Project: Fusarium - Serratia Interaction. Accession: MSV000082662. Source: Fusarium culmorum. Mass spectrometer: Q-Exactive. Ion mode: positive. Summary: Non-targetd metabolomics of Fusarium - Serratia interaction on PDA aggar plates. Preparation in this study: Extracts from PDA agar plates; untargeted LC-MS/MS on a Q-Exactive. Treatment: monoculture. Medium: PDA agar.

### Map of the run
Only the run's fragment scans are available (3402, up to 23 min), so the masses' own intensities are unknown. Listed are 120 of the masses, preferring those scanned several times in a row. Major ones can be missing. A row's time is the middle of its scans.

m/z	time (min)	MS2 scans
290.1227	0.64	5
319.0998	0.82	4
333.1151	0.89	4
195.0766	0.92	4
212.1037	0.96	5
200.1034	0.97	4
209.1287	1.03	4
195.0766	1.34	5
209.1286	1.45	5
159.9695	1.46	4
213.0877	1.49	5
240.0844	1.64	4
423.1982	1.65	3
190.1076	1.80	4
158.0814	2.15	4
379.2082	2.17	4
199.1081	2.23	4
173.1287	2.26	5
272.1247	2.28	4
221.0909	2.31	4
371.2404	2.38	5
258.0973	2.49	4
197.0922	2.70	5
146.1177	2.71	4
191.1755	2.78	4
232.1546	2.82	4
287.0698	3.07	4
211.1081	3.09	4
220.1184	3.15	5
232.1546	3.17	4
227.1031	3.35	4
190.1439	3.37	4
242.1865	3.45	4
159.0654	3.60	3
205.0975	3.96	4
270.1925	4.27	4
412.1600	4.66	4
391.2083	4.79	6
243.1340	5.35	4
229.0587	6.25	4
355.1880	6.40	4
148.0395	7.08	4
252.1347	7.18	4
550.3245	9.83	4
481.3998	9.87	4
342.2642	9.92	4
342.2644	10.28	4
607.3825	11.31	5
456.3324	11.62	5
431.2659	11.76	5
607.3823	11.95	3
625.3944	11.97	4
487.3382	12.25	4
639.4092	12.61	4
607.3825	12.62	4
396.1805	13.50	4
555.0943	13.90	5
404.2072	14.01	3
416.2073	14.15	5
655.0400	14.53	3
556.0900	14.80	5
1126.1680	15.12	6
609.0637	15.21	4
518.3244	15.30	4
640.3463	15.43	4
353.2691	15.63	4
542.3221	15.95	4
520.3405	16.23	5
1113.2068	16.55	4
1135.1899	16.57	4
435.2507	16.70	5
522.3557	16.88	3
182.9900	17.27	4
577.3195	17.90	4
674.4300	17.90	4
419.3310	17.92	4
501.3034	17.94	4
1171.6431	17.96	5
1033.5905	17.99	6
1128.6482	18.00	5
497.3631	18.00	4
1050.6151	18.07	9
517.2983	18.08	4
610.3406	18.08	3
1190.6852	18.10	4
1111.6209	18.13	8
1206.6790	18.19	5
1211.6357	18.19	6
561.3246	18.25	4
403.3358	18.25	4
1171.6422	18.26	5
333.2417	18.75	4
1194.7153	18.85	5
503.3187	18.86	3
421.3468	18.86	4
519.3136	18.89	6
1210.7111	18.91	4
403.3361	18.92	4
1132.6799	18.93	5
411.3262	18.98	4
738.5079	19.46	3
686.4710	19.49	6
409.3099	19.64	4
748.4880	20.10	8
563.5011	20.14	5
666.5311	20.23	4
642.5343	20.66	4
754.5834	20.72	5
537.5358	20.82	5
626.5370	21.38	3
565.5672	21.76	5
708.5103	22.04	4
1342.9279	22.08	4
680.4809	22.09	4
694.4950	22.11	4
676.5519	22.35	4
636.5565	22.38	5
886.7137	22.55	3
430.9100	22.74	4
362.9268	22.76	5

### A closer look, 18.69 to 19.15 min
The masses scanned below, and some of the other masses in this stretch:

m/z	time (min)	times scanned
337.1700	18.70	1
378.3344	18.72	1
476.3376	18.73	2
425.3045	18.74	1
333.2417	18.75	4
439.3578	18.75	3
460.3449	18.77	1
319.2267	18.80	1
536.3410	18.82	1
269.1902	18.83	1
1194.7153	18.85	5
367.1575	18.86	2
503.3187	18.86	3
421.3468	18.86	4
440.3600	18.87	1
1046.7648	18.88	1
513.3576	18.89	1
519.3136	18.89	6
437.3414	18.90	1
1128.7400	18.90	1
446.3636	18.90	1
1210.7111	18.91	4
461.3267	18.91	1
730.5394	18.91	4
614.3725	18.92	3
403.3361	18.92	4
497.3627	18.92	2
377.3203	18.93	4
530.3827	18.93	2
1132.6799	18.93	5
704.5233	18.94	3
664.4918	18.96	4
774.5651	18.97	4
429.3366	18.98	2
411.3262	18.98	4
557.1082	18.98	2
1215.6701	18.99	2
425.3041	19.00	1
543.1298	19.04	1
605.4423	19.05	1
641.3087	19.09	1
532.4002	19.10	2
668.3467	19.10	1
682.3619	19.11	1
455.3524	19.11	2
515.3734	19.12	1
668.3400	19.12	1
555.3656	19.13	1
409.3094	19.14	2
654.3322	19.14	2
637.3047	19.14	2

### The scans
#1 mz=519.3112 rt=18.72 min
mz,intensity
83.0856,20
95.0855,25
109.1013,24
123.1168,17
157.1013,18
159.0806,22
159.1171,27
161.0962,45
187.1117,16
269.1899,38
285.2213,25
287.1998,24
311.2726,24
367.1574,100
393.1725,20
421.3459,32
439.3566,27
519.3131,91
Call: By mass alone: 159.1171 C12H15+, 157.1013 C12H13+, 123.1168 C9H15+, 109.1013 C8H13+, 95.0855 C7H11+, 83.0856 C6H11+. Candidate ion formulas, none certain: C30H47O5S+ 0.17.

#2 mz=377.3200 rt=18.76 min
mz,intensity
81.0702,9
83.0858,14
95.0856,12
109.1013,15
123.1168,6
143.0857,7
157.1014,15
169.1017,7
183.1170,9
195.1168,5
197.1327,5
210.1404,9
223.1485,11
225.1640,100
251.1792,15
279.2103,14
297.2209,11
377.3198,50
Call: Ion C28H41+, likely [M+H-2H2O]+ of C28H44O2; structure open. Class: Steroids and steroid derivatives.
Assigned peaks:
377.3198 = C28H41+ (precursor)
279.2103 = C21H27+ (loss of C7H14)
251.1792 = C19H23+
225.1640 = C17H21+
223.1485 = C17H19+
197.1327 = C15H17+
195.1168 = C15H15+
183.1170 = C14H15+
169.1017 = C13H13+
157.1014 = C12H13+
143.0857 = C11H11+
123.1168 = C9H15+
109.1013 = C8H13+
95.0856 = C7H11+
83.0858 = C6H11+
81.0702 = C6H9+

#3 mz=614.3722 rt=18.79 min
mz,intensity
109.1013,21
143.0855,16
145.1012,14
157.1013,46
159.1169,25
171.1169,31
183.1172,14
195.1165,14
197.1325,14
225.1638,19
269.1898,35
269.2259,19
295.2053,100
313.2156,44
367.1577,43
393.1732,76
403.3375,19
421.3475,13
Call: By mass alone: 171.1169 C13H15+, 159.1169 C12H15+, 157.1013 C12H13+, 145.1012 C11H13+, 143.0855 C11H11+, 109.1013 C8H13+.

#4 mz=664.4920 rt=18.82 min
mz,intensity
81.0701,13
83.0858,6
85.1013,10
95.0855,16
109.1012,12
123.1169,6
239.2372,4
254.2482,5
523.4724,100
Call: [M+H]+ of PE 30:0, C35H70NO8P (rule-based lipid annotation).
Assigned peaks:
523.4724 = C33H63O4+
254.2482 = C16H32NO+
239.2372 = C16H31O+
123.1169 = C9H15+
109.1012 = C8H13+
95.0855 = C7H11+
85.1013 = C6H13+
83.0858 = C6H11+
81.0701 = C6H9+

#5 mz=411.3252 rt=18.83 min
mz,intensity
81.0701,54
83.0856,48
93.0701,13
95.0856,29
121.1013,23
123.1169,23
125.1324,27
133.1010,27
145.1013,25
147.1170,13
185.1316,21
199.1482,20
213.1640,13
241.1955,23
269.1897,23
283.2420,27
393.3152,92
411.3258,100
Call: The ion is C28H43O2+.
Assigned peaks:
411.3258 = C28H43O2+ (precursor)
393.3152 = C28H41O+ (loss of H2O)
283.2420 = C21H31+
269.1897 = C19H25O+
241.1955 = C18H25+
213.1640 = C16H21+
199.1482 = C15H19+
185.1316 = C14H17+
147.1170 = C11H15+
145.1013 = C11H13+
133.1010 = C10H13+
125.1324 = C9H17+
123.1169 = C9H15+
121.1013 = C9H13+
95.0856 = C7H11+
93.0701 = C7H9+
83.0856 = C6H11+
81.0701 = C6H9+

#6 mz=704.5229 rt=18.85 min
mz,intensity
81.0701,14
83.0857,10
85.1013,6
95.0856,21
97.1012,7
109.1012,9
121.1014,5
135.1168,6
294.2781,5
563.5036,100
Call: [M+H]+ of PE 33:1, C38H74NO8P (rule-based lipid annotation). Sum composition; the individual chains are not resolved.
Assigned peaks:
563.5036 = C36H67O4+
294.2781 = C19H36NO+
135.1168 = C10H15+
121.1014 = C9H13+
109.1012 = C8H13+
97.1012 = C7H13+
95.0856 = C7H11+
85.1013 = C6H13+
83.0857 = C6H11+
81.0701 = C6H9+

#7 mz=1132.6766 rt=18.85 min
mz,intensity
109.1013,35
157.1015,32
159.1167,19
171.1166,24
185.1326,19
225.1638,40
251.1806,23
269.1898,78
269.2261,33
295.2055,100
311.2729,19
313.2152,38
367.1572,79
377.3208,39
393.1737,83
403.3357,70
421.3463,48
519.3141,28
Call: By mass alone: 171.1166 C13H15+, 159.1167 C12H15+, 157.1015 C12H13+, 109.1013 C8H13+.

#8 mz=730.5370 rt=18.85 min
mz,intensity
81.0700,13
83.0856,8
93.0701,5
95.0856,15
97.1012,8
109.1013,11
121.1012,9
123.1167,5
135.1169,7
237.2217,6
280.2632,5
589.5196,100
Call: Fragments are those of a phosphatidylethanolamine. Mass fits PE 35:2, C40H76NO8P, as [M+H]+.
Assigned peaks:
589.5196 = C38H69O4+
280.2632 = C18H34NO+
237.2217 = C16H29O+
135.1169 = C10H15+
123.1167 = C9H15+
121.1012 = C9H13+
109.1013 = C8H13+
97.1012 = C7H13+
95.0856 = C7H11+
93.0701 = C7H9+
83.0856 = C6H11+
81.0700 = C6H9+

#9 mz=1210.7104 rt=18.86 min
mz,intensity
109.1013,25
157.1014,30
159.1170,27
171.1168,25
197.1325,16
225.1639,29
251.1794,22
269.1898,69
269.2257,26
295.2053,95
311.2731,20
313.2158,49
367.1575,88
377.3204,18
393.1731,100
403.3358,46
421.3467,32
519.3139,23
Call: By mass alone: 171.1168 C13H15+, 159.1170 C12H15+, 157.1014 C12H13+, 109.1013 C8H13+.

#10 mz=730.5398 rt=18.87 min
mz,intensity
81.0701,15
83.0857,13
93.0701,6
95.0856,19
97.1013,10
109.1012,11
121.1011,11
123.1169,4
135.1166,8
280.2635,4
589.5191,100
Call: phosphatidylethanolamine; PE 35:2; C40H76NO8P; [M+H]+.
Assigned peaks:
589.5191 = C38H69O4+
280.2635 = C18H34NO+
135.1166 = C10H15+
123.1169 = C9H15+
121.1011 = C9H13+
109.1012 = C8H13+
97.1013 = C7H13+
95.0856 = C7H11+
93.0701 = C7H9+
83.0857 = C6H11+
81.0701 = C6H9+

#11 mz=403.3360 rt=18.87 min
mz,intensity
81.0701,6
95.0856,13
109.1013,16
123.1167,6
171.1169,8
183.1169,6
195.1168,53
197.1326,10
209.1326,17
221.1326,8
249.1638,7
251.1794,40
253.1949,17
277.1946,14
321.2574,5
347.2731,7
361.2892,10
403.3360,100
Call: Ion formula probably C30H43+.
Assigned peaks:
403.3360 = C30H43+ (precursor)
361.2892 = C27H37+ (loss of C3H6)
347.2731 = C26H35+ (loss of C4H8)
321.2574 = C24H33+ (loss of C6H10)
277.1946 = C21H25+
253.1949 = C19H25+
251.1794 = C19H23+
249.1638 = C19H21+
221.1326 = C17H17+
209.1326 = C16H17+
197.1326 = C15H17+
195.1168 = C15H15+
183.1169 = C14H15+
171.1169 = C13H15+
123.1167 = C9H15+
109.1013 = C8H13+
95.0856 = C7H11+
81.0701 = C6H9+

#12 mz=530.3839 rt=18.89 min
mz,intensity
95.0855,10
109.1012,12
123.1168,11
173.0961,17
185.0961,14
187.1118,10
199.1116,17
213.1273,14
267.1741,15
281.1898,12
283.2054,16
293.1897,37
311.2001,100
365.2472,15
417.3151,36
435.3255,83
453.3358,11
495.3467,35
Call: Ion C32H52NO5+, likely [M+NH4]+ of C32H48O5; structure open.
Assigned peaks:
495.3467 = C32H47O4+ (loss of H2O + NH3)
453.3358 = C30H45O3+ (loss of C2H7NO2)
435.3255 = C30H43O2+
417.3151 = C30H41O+
311.2001 = C21H27O2+
283.2054 = C20H27O+
281.1898 = C20H25O+
267.1741 = C19H23O+
213.1273 = C15H17O+
199.1116 = C14H15O+
187.1118 = C13H15O+
185.0961 = C13H13O+
173.0961 = C12H13O+
123.1168 = C9H15+
109.1012 = C8H13+
95.0855 = C7H11+

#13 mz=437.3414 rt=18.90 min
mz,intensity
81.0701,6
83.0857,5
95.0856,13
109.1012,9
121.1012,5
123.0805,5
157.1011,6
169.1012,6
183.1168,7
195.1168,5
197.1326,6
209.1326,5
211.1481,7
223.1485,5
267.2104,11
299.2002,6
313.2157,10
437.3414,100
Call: The ion is C30H45O2+.
Assigned peaks:
437.3414 = C30H45O2+ (precursor)
313.2157 = C21H29O2+
299.2002 = C20H27O2+
267.2104 = C20H27+
223.1485 = C17H19+
211.1481 = C16H19+
209.1326 = C16H17+
197.1326 = C15H17+
195.1168 = C15H15+
183.1168 = C14H15+
169.1012 = C13H13+
157.1011 = C12H13+
123.0805 = C8H11O+
121.1012 = C9H13+
109.1012 = C8H13+
95.0856 = C7H11+
83.0857 = C6H11+
81.0701 = C6H9+

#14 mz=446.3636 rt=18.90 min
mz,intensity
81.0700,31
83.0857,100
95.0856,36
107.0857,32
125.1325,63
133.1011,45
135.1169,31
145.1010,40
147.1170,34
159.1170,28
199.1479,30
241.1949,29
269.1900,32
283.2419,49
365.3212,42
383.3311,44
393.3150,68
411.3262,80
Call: Ion C28H48NO3+, likely [M+NH4]+ of C28H44O3; structure open.
Assigned peaks:
411.3262 = C28H43O2+ (loss of H2O + NH3)
393.3150 = C28H41O+ (loss of 2 H2O + NH3)
383.3311 = C27H43O+ (loss of CH5NO2)
365.3212 = C27H41+
283.2419 = C21H31+
241.1949 = C18H25+
199.1479 = C15H19+
159.1170 = C12H15+
147.1170 = C11H15+
145.1010 = C11H13+
135.1169 = C10H15+
133.1011 = C10H13+
125.1325 = C9H17+
107.0857 = C8H11+
95.0856 = C7H11+
83.0857 = C6H11+
81.0700 = C6H9+

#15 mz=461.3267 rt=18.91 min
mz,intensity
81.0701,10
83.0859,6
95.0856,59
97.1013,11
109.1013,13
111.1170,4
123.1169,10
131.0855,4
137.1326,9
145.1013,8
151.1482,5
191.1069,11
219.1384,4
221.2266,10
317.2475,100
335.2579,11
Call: Ion C28H45O5+, likely [M+H]+ of C28H44O5; structure open.
Assigned peaks:
335.2579 = C21H35O3+
317.2475 = C21H33O2+
221.2266 = C16H29+
219.1384 = C14H19O2+
191.1069 = C12H15O2+
151.1482 = C11H19+
145.1013 = C11H13+
137.1326 = C10H17+
131.0855 = C10H11+
123.1169 = C9H15+
111.1170 = C8H15+
109.1013 = C8H13+
97.1013 = C7H13+
95.0856 = C7H11+
83.0859 = C6H11+
81.0701 = C6H9+
Chance of each structure for C28H44O5 [M+H]+:
37% Chaxine D, CC(C)C(C)CCC(C)C1CCC2C(=CC(=O)OC3(C)CCC(O)CC3=O)C(=O)CCC21C
63% not listed

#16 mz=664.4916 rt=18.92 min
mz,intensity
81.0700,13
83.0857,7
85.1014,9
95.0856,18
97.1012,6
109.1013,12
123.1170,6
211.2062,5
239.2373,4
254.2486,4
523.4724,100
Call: phosphatidylethanolamine; PE 30:0; C35H70NO8P; [M+H]+. Only the total of carbons and double bonds is known.
Assigned peaks:
523.4724 = C33H63O4+
254.2486 = C16H32NO+
239.2373 = C16H31O+
211.2062 = C14H27O+
123.1170 = C9H15+
109.1013 = C8H13+
97.1012 = C7H13+
95.0856 = C7H11+
85.1014 = C6H13+
83.0857 = C6H11+
81.0700 = C6H9+

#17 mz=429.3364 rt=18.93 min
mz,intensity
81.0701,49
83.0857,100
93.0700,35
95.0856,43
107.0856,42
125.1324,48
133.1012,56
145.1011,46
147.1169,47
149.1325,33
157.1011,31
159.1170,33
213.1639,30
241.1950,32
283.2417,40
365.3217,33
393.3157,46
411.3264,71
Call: Comes out with scan 14, and together they fit one molecule, C28H44O3, as [M+NH4]+ there and [M+H]+ here. The ion is then C28H45O3+.
Assigned peaks:
411.3264 = C28H43O2+ (loss of H2O)
213.1639 = C16H21+
159.1170 = C12H15+
157.1011 = C12H13+
149.1325 = C11H17+
147.1169 = C11H15+
145.1011 = C11H13+
133.1012 = C10H13+
125.1324 = C9H17+
107.0856 = C8H11+
95.0856 = C7H11+
93.0700 = C7H9+
83.0857 = C6H11+
81.0701 = C6H9+

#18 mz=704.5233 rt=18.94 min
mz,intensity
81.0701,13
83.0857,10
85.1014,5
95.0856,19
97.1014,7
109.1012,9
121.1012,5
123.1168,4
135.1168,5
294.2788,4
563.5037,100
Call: Fragments are those of a phosphatidylethanolamine. Mass fits PE 33:1, C38H74NO8P, as [M+H]+. Sum composition; the individual chains are not resolved.
Assigned peaks:
563.5037 = C36H67O4+
294.2788 = C19H36NO+
135.1168 = C10H15+
123.1168 = C9H15+
121.1012 = C9H13+
109.1012 = C8H13+
97.1014 = C7H13+
95.0856 = C7H11+
85.1014 = C6H13+
83.0857 = C6H11+
81.0701 = C6H9+

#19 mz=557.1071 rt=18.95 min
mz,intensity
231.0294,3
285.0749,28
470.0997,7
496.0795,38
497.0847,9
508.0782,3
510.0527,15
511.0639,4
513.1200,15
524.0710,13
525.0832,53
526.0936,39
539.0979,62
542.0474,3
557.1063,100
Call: The ion is C30H21O11+.
Assigned peaks:
557.1063 = C30H21O11+ (precursor)
539.0979 = C30H19O10+ (loss of H2O)
525.0832 = C29H17O10+ (loss of CH4O)
513.1200 = C29H21O9+ (loss of CO2)
511.0639 = C28H15O10+ (loss of C2H6O)
496.0795 = C28H16O9+•
470.0997 = C27H18O8+•
285.0749 = C16H13O5+
231.0294 = C12H7O5+

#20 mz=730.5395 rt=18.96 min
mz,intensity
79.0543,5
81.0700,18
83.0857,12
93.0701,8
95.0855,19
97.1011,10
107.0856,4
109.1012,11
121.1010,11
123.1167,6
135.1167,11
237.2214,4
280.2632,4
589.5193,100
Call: Lipid: PE 35:2 (C40H76NO8P, [M+H]+).
Assigned peaks:
589.5193 = C38H69O4+
280.2632 = C18H34NO+
237.2214 = C16H29O+
135.1167 = C10H15+
123.1167 = C9H15+
121.1010 = C9H13+
109.1012 = C8H13+
107.0856 = C8H11+
97.1011 = C7H13+
95.0855 = C7H11+
93.0701 = C7H9+
83.0857 = C6H11+
81.0700 = C6H9+
79.0543 = C6H7+

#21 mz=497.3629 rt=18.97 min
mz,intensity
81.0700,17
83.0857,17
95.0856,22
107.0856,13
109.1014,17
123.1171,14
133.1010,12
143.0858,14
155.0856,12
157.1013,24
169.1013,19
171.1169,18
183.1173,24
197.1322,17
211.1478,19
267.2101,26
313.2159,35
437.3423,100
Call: The ion is C32H49O4+.
Assigned peaks:
437.3423 = C30H45O2+ (loss of C2H4O2)
313.2159 = C21H29O2+
267.2101 = C20H27+
211.1478 = C16H19+
197.1322 = C15H17+
183.1173 = C14H15+
171.1169 = C13H15+
169.1013 = C13H13+
157.1013 = C12H13+
155.0856 = C12H11+
143.0858 = C11H11+
133.1010 = C10H13+
123.1171 = C9H15+
109.1014 = C8H13+
107.0856 = C8H11+
95.0856 = C7H11+
83.0857 = C6H11+
81.0700 = C6H9+
Chance of each structure for C32H50O5 [M+H-H2O]+:
10% Integracide B, C=C(CCC(C)C1CC=C2C3=C(C(O)C(OC(C)=O)C21C)C1(C)CC(O)C(O)C(C)(C)C1CC3)C(C)C
90% not listed

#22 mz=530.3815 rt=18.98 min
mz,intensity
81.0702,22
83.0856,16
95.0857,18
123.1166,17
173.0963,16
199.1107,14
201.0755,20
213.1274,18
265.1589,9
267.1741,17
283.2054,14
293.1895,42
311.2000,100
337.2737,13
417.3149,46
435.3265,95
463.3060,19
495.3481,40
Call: Ion C32H52NO5+, likely [M+NH4]+ of C32H48O5; structure open.
Assigned peaks:
495.3481 = C32H47O4+ (loss of H2O + NH3)
435.3265 = C30H43O2+
417.3149 = C30H41O+
337.2737 = C21H37O3+
311.2000 = C21H27O2+
283.2054 = C20H27O+
267.1741 = C19H23O+
265.1589 = C19H21O+
213.1274 = C15H17O+
201.0755 = C9H13O5+
199.1107 = C14H15O+
173.0963 = C12H13O+
123.1166 = C9H15+
95.0857 = C7H11+
83.0856 = C6H11+
81.0702 = C6H9+

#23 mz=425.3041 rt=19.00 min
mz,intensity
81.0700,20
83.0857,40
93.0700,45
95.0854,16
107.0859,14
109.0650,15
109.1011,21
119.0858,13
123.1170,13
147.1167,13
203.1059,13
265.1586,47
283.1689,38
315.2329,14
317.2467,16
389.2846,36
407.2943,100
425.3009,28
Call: The ion is C28H41O3+. Class: Steroids and steroid derivatives.
Assigned peaks:
425.3009 = C28H41O3+ (precursor)
407.2943 = C28H39O2+ (loss of H2O)
389.2846 = C28H37O+ (loss of 2 H2O)
317.2467 = C21H33O2+
315.2329 = C21H31O2+
283.1689 = C19H23O2+
265.1586 = C19H21O+
203.1059 = C13H15O2+
147.1167 = C11H15+
123.1170 = C9H15+
119.0858 = C9H11+
109.1011 = C8H13+
109.0650 = C7H9O+
107.0859 = C8H11+
95.0854 = C7H11+
93.0700 = C7H9+
83.0857 = C6H11+
81.0700 = C6H9+

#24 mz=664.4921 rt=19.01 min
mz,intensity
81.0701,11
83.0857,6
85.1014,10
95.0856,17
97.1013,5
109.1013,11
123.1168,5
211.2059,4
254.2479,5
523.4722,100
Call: [M+H]+ of PE 30:0, C35H70NO8P (rule-based lipid annotation). Only the total of carbons and double bonds is known.
Assigned peaks:
523.4722 = C33H63O4+
254.2479 = C16H32NO+
211.2059 = C14H27O+
123.1168 = C9H15+
109.1013 = C8H13+
97.1013 = C7H13+
95.0856 = C7H11+
85.1014 = C6H13+
83.0857 = C6H11+
81.0701 = C6H9+

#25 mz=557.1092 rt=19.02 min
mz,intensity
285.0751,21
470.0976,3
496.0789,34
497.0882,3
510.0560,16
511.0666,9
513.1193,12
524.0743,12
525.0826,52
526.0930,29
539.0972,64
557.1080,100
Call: The ion is C30H21O11+.
Assigned peaks:
557.1080 = C30H21O11+ (precursor)
539.0972 = C30H19O10+ (loss of H2O)
526.0930 = C29H18O10+•
525.0826 = C29H17O10+ (loss of CH4O)
524.0743 = C29H16O10+•
513.1193 = C29H21O9+ (loss of CO2)
511.0666 = C28H15O10+ (loss of C2H6O)
497.0882 = C28H17O9+ (loss of C2H4O2)
496.0789 = C28H16O9+•
285.0751 = C16H13O5+

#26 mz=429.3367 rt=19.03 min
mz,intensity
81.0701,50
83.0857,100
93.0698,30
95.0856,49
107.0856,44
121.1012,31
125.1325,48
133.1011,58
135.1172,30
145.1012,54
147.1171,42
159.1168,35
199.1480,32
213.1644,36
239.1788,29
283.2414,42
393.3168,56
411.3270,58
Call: Comes out with scan 14, and together they fit one molecule, C28H44O3, as [M+NH4]+ there and [M+H]+ here. So this ion is probably C28H45O3+.
Assigned peaks:
411.3270 = C28H43O2+ (loss of H2O)
393.3168 = C28H41O+ (loss of 2 H2O)
239.1788 = C18H23+
213.1644 = C16H21+
199.1480 = C15H19+
159.1168 = C12H15+
147.1171 = C11H15+
145.1012 = C11H13+
135.1172 = C10H15+
133.1011 = C10H13+
121.1012 = C9H13+
107.0856 = C8H11+
95.0856 = C7H11+
93.0698 = C7H9+
83.0857 = C6H11+
81.0701 = C6H9+

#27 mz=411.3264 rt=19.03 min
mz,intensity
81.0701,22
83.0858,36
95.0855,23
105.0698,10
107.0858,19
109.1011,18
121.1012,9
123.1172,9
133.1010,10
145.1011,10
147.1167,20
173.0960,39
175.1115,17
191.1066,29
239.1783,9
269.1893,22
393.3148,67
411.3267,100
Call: Comes out with scan 14, and the two masses fit one molecule, C28H44O3, as [M+NH4]+ there and [M+H-H2O]+ here. So this ion is probably C28H43O2+.
Assigned peaks:
411.3267 = C28H43O2+ (precursor)
393.3148 = C28H41O+ (loss of H2O)
269.1893 = C19H25O+
239.1783 = C18H23+
191.1066 = C12H15O2+
175.1115 = C12H15O+
173.0960 = C12H13O+
147.1167 = C11H15+
145.1011 = C11H13+
133.1010 = C10H13+
123.1172 = C9H15+
121.1012 = C9H13+
109.1011 = C8H13+
107.0858 = C8H11+
105.0698 = C8H9+
95.0855 = C7H11+
83.0858 = C6H11+
81.0701 = C6H9+

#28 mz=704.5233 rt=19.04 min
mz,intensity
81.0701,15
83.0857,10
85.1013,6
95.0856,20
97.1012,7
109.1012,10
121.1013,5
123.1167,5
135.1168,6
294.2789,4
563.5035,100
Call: Fragments are those of a phosphatidylethanolamine. Mass fits PE 33:1, C38H74NO8P, as [M+H]+.
Assigned peaks:
563.5035 = C36H67O4+
294.2789 = C19H36NO+
135.1168 = C10H15+
123.1167 = C9H15+
121.1013 = C9H13+
109.1012 = C8H13+
97.1012 = C7H13+
95.0856 = C7H11+
85.1013 = C6H13+
83.0857 = C6H11+
81.0701 = C6H9+

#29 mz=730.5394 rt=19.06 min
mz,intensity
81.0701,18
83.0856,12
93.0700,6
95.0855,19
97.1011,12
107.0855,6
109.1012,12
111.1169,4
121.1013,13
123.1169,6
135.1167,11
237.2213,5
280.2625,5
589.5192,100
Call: [M+H]+ of PE 35:2, C40H76NO8P (rule-based lipid annotation).
Assigned peaks:
589.5192 = C38H69O4+
280.2625 = C18H34NO+
237.2213 = C16H29O+
135.1167 = C10H15+
123.1169 = C9H15+
121.1013 = C9H13+
111.1169 = C8H15+
109.1012 = C8H13+
107.0855 = C8H11+
97.1011 = C7H13+
95.0855 = C7H11+
93.0700 = C7H9+
83.0856 = C6H11+
81.0701 = C6H9+

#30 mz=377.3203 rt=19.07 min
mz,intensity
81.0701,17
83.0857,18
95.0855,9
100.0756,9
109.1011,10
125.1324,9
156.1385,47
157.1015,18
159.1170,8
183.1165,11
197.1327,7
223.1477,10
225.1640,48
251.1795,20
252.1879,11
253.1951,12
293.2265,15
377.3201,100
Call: The ion is C28H41+. Class: Steroids and steroid derivatives.
Assigned peaks:
377.3201 = C28H41+ (precursor)
293.2265 = C22H29+ (loss of C6H12)
253.1951 = C19H25+
252.1879 = C19H24+•
251.1795 = C19H23+
225.1640 = C17H21+
223.1477 = C17H19+
197.1327 = C15H17+
183.1165 = C14H15+
159.1170 = C12H15+
157.1015 = C12H13+
125.1324 = C9H17+
109.1011 = C8H13+
95.0855 = C7H11+
83.0857 = C6H11+
81.0701 = C6H9+

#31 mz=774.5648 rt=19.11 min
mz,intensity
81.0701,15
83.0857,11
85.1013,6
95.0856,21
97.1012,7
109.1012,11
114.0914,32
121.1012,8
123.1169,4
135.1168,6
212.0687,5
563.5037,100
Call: [M+H]+ of C42H80NO9P; a weak lead is CCCCCCCCC=CCCCCCCCC(=O)OC(COC(=O)CCCCCCCCCCCC)COP(=O)(O)OCCNC(=O)CCCCC or something close to it.
Assigned peaks:
563.5037 = C36H67O4+
212.0687 = C6H15NO5P+
135.1168 = C10H15+
123.1169 = C9H15+
121.1012 = C9H13+
114.0914 = C6H12NO+
109.1012 = C8H13+
97.1012 = C7H13+
95.0856 = C7H11+
85.1013 = C6H13+
83.0857 = C6H11+
81.0701 = C6H9+

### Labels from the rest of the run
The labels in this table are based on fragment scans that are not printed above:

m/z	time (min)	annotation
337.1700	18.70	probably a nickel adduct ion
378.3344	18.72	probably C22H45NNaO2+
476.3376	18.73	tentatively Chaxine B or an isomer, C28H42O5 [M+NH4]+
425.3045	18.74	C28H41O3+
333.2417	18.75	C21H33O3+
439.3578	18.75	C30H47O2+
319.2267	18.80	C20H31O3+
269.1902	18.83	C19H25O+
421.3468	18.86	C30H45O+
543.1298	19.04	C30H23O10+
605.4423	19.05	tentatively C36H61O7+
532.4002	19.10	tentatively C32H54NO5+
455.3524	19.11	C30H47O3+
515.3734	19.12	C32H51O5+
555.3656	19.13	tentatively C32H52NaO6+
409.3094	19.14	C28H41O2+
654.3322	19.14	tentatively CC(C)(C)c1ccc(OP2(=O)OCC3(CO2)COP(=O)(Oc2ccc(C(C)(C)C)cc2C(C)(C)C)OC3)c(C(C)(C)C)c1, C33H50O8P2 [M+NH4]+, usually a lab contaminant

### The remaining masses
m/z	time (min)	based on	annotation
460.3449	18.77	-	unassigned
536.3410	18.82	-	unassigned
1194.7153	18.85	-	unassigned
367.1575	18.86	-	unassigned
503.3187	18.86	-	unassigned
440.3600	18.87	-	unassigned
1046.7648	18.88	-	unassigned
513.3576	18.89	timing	probably [M+H]+ of the molecule that gives 530.3827 (C32H48O5)
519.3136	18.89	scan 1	unassigned
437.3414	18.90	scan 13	C30H45O2+
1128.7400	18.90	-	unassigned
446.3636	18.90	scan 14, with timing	probably [M+NH4]+ of the molecule that gives 429.3366 (C28H44O3)
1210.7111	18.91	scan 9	unassigned
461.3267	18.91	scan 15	probably C28H44O5 [M+H]+
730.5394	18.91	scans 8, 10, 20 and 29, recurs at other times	PE 35:2, C40H76NO8P [M+H]+ (perhaps background, or a peak's tail)
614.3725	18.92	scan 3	unassigned
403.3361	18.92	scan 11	tentatively C30H43+
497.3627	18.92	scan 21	C32H49O4+
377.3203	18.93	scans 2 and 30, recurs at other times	probably C28H44O2 [M+H-2H2O]+ (perhaps background, or a peak's tail)
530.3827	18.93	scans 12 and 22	probably C32H48O5 [M+NH4]+
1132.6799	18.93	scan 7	unassigned
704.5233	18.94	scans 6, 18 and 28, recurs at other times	PE 33:1, C38H74NO8P [M+H]+ (perhaps background, or a peak's tail)
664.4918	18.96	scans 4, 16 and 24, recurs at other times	PE 30:0, C35H70NO8P [M+H]+ (perhaps background, or a peak's tail)
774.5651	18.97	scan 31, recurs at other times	tentatively CCCCCCCCC=CCCCCCCCC(=O)OC(COC(=O)CCCCCCCCCCCC)COP(=O)(O)OCCNC(=O)CCCCC or an isomer, C42H80NO9P [M+H]+ (perhaps background, or a peak's tail)
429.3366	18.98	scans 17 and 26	probably C28H44O3 [M+H]+
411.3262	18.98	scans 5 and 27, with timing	probably [M+H-H2O]+ of the molecule that gives 429.3366 (C28H44O3)
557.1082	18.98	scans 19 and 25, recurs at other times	C30H21O11+ (perhaps background, or a peak's tail)
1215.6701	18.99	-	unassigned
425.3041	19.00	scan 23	C28H41O3+
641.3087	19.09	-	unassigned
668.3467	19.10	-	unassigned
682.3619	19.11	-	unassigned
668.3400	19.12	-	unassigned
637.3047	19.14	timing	probably [M+H]+ of the molecule that gives 654.3322 (C33H50O8P2), usually a lab contaminant

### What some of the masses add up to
- At 18.93 min, 2 masses probably come from one molecule, C32H48O5: 530.3827 [M+NH4]+ and 513.3576 [M+H]+.
- At 18.98 min, 3 masses probably come from one molecule, C28H44O3: 429.3366 [M+H]+, 446.3636 [M+NH4]+ and 411.3262 [M+H-H2O]+.
- At 19.14 min, 2 masses probably come from one molecule, tentatively CC(C)(C)c1ccc(OP2(=O)OCC3(CO2)COP(=O)(Oc2ccc(C(C)(C)C)cc2C(C)(C)C)OC3)c(C(C)(C)C)c1 (C33H50O8P2), usually a lab contaminant: 654.3322 [M+NH4]+ and 637.3047 [M+H]+.